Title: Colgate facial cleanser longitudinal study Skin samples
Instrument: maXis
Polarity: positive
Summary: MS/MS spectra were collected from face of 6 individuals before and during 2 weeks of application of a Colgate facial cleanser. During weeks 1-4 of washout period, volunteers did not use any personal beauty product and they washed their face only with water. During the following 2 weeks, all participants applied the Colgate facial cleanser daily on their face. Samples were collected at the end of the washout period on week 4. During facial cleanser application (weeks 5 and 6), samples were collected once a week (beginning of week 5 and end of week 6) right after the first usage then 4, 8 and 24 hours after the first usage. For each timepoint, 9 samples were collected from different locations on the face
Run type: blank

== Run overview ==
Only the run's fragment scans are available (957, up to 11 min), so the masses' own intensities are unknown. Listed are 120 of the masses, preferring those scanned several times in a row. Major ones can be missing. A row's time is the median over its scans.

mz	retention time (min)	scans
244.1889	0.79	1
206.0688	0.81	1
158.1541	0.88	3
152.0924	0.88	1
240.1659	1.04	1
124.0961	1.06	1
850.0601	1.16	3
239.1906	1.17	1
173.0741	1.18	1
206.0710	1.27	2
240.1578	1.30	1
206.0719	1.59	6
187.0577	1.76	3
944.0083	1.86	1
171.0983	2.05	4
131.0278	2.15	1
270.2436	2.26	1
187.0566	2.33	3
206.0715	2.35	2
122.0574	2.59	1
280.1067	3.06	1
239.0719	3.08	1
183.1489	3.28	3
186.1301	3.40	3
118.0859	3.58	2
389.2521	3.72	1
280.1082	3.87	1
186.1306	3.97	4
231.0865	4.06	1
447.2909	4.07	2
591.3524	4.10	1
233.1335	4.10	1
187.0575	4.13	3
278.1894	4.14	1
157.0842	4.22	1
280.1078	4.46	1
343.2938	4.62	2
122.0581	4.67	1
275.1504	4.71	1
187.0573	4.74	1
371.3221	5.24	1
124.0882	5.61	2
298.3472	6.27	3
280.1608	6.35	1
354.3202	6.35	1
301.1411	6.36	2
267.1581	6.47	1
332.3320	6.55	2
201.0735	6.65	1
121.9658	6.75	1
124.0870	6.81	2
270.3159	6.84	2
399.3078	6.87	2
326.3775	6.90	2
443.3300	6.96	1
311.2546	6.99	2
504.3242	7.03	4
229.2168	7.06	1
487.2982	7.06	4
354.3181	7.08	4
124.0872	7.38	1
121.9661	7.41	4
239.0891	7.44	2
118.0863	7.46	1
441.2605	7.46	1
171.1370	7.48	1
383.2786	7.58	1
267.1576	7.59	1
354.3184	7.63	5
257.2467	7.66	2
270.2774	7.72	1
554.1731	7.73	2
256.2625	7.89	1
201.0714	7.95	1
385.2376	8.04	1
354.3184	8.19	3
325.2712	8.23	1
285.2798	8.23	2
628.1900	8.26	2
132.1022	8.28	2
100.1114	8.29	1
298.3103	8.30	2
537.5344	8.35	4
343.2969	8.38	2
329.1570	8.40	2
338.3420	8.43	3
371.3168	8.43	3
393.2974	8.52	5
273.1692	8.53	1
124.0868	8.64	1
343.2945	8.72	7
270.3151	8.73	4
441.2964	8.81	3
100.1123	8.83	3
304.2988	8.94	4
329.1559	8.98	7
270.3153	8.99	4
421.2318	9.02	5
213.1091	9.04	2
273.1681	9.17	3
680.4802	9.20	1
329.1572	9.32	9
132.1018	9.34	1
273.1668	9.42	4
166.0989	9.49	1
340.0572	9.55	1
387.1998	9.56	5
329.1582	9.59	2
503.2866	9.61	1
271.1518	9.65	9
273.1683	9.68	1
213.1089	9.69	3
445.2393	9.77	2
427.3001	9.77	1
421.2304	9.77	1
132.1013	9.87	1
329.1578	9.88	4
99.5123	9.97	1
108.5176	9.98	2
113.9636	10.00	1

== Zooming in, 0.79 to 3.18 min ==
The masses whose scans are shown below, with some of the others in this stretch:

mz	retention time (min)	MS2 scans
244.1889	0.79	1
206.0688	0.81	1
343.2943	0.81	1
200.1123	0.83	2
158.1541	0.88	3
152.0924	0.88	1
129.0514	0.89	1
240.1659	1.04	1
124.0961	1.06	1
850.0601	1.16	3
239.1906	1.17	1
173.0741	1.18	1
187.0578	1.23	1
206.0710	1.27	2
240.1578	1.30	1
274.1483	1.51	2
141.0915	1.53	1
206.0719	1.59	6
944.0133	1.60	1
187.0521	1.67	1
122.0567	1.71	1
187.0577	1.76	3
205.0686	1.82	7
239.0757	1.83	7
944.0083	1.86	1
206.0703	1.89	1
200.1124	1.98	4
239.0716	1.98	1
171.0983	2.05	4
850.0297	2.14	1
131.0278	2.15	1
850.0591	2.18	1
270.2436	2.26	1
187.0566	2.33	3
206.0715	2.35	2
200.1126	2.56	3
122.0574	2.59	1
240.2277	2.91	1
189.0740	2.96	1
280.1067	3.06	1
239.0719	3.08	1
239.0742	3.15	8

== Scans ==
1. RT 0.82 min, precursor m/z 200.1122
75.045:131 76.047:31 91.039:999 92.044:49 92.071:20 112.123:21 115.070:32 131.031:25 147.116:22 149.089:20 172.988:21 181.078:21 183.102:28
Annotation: Best ion formula, uncertain: C6H18NO6+. A better scan would help confirm this. Estimated probability 0.73.
Annotated peaks:
  75.045: C3H7O2+
  91.039: C3H7O3+

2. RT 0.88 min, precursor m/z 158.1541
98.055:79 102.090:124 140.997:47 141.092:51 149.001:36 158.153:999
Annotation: Ion C9H20NO+, likely [M+H]+ of C9H19NO; structure open.

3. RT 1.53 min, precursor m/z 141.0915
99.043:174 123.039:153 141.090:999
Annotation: Best ion formula, uncertain: C8H13O2+. Possibly formed in the source. Estimated probability 0.68.
Annotated peaks:
  99.043: C5H7O2+ loss of C3H6
  141.090: precursor

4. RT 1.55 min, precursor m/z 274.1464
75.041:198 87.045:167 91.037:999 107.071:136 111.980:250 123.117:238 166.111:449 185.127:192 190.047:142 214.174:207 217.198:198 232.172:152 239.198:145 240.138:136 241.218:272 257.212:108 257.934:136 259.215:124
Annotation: Low-mass fragments fit 123.117 C9H15+, 107.071 C4H11O3+, 87.045 C4H7O2+.

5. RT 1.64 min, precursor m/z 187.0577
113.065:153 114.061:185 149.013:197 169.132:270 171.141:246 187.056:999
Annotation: Best ion formula, uncertain: C6H12NaO5+. Another ion of the same compound would help confirm this.

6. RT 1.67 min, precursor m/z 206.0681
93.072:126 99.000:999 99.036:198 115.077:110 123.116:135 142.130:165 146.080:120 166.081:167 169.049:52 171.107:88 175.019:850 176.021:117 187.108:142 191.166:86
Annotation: No annotation.

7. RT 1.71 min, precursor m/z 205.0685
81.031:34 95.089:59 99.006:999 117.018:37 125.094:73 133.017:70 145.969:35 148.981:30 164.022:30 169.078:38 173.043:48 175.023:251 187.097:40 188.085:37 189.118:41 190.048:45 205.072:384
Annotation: Best ion formula, uncertain: C6H14NaO6+. A better scan would help confirm this. Estimated probability 0.82.
Annotated peaks:
  99.006: C2H4NaO3+

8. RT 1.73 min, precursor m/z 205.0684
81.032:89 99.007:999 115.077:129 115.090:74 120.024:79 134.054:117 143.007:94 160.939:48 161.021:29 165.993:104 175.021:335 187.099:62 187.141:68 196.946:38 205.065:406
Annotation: Best ion formula, uncertain: C6H14NaO6+. A better scan would help confirm this. Estimated probability 0.82.
Annotated peaks:
  81.032: C3H6NaO+
  99.007: C4H3O3+
  175.021: C4H8NaO6+ loss of C2H6

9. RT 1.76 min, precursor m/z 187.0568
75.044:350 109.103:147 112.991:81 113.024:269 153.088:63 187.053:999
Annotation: Low-mass fragments fit 75.044 C3H7O2+.

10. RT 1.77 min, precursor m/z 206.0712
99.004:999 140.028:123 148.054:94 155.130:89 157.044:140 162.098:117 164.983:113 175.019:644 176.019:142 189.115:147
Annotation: Best ion formula, uncertain: C6H14NaO6+. What was isolated is the M+1 isotope of that ion.

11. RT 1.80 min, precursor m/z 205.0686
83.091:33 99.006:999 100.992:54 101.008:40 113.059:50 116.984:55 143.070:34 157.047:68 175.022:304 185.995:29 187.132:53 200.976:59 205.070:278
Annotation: Best ion formula, uncertain: C6H14NaO6+. A better scan would help confirm this. Estimated probability 0.76.
Annotated peaks:
  113.059: C6H9O2+
  157.047: C5H10NaO4+ loss of CH4O2
  175.022: C4H8NaO6+ loss of C2H6
  205.070: precursor

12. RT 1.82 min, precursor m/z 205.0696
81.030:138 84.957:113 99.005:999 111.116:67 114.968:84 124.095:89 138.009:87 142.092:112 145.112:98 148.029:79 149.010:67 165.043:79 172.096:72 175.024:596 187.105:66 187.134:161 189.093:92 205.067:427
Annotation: Best ion formula, uncertain: C6H14NaO6+. A better scan would help confirm this. Estimated probability 0.77.
Annotated peaks:
  81.030: C3H6NaO+
  99.005: C2H4NaO3+
  205.067: precursor

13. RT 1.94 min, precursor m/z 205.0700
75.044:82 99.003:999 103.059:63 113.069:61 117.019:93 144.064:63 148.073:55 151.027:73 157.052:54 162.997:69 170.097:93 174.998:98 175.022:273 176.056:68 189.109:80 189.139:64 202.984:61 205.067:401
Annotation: Low-mass fragments fit 75.044 C3H7O2+.

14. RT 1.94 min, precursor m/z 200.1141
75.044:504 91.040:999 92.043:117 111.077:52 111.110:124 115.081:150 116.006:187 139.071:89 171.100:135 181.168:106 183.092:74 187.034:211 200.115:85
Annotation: Ion C6H18NO6+, likely [M+NH4]+ of C6H14O6; structure open. A better scan would help confirm this. Estimated probability 0.75.
Possible structures for C6H14O6 [M+NH4]+ (probability):
  dimethoxymethylperoxy(dimethoxy)methane, COC(OC)OOC(OC)OC 0.11
  2-hydroperoxy-2-(2-hydroperoxypropan-2-ylperoxy)propane, CC(C)(OO)OOC(C)(C)OO 0.09
  none of these 0.80
Annotated peaks:
  75.044: C3H7O2+
  91.040: C3H7O3+

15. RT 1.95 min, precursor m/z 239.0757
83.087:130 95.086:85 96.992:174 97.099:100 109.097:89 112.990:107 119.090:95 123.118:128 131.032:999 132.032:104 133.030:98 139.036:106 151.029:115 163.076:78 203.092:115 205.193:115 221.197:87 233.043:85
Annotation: Best ion formula, uncertain: C10H9F2N4O+. A better scan would help confirm this.

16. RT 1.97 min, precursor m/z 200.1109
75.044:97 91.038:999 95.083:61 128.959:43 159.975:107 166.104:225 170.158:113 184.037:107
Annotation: Best ion formula, uncertain: C6H18NO6+. A better scan would help confirm this. Estimated probability 0.51.
Possible structures for C6H14O6 [M+NH4]+ (probability):
  dimethoxymethylperoxy(dimethoxy)methane, COC(OC)OOC(OC)OC 0.07
  2-hydroperoxy-2-(2-hydroperoxypropan-2-ylperoxy)propane, CC(C)(OO)OOC(C)(C)OO 0.05
  none of these 0.88
Annotated peaks:
  75.044: C3H7O2+
  91.038: C3H7O3+

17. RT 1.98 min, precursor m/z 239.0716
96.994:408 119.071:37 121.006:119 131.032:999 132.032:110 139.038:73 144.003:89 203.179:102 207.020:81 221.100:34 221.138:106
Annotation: Best ion formula, uncertain: C10H9F2N4O+. A better scan would help confirm this. Much of the strong signal is not assigned to this ion.

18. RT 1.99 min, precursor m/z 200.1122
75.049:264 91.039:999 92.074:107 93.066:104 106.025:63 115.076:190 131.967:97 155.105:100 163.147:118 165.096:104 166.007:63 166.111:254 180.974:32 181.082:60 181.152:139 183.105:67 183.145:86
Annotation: Ion formula C6H18NO6+; adduct and structure open. A better scan would help confirm this.

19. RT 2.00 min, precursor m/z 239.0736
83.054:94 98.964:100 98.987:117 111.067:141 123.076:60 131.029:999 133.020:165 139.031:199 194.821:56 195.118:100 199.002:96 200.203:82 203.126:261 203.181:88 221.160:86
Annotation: Best ion formula, uncertain: C10H9F2N4O+. Estimated probability 0.71.
Annotated peaks:
  139.031: C6H4FN2O+

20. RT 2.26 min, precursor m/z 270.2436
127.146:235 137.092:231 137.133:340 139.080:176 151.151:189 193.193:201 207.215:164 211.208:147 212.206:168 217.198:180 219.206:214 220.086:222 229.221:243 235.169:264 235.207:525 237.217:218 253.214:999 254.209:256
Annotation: Best ion formula, uncertain: C16H32NO2+.

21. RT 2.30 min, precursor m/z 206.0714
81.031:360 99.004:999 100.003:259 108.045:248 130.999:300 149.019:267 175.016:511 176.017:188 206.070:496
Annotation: Unassigned.

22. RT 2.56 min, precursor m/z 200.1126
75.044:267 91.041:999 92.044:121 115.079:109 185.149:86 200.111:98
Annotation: Ion formula C6H18NO6+; adduct and structure open. Estimated probability 0.97.
Annotated peaks:
  75.044: C3H7O2+
  200.111: precursor

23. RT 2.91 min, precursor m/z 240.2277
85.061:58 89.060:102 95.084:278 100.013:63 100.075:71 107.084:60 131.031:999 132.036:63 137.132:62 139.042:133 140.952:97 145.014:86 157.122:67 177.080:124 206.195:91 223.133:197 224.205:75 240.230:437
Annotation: No confident match or formula.

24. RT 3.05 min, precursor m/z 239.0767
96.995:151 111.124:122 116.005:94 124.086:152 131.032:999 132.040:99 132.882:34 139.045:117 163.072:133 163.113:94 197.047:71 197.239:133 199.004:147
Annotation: Candidate ion formulas, none certain: C9H11N4O4+, score 0.64. Top candidate: [M+H]+ of C9H10N4O4. If C9H11N4O4+: assigned product ions: 132.040 C3H6N3O3+, 124.086 C6H10N3+.

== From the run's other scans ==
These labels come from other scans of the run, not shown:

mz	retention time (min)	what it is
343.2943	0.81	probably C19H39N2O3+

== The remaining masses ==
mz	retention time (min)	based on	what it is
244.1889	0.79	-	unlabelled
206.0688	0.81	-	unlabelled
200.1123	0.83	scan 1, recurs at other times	tentatively C6H18NO6+ (perhaps background, or a peak's tail)
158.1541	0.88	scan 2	probably C9H19NO [M+H]+
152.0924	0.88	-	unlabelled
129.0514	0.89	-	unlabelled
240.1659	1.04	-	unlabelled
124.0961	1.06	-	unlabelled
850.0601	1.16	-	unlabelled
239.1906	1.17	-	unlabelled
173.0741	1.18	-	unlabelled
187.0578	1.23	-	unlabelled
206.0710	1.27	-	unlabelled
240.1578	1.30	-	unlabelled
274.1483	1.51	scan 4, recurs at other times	unlabelled (perhaps background, or a peak's tail)
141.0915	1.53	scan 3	tentatively C8H13O2+
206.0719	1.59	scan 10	perhaps an isotope peak of C6H14NaO6+
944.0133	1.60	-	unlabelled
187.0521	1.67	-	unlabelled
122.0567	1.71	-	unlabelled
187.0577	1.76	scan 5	tentatively C6H12NaO5+
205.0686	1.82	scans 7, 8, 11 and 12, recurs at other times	tentatively C6H14NaO6+ (perhaps background, or a peak's tail)
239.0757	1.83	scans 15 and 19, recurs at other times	tentatively C10H9F2N4O+ (perhaps background, or a peak's tail)
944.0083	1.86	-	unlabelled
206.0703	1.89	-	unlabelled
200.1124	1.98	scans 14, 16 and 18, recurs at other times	probably C6H14O6 [M+NH4]+ (perhaps background, or a peak's tail)
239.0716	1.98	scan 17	tentatively C10H9F2N4O+ (the spectrum may be mixed)
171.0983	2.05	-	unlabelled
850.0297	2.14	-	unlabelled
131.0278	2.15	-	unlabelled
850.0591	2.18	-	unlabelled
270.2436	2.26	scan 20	tentatively C16H32NO2+
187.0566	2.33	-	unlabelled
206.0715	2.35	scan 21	unlabelled
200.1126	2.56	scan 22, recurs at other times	C6H18NO6+ (perhaps background, or a peak's tail)
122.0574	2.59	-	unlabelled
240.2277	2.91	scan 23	unlabelled
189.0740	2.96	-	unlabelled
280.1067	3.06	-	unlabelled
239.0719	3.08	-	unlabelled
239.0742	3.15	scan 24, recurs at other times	unlabelled (perhaps background, or a peak's tail)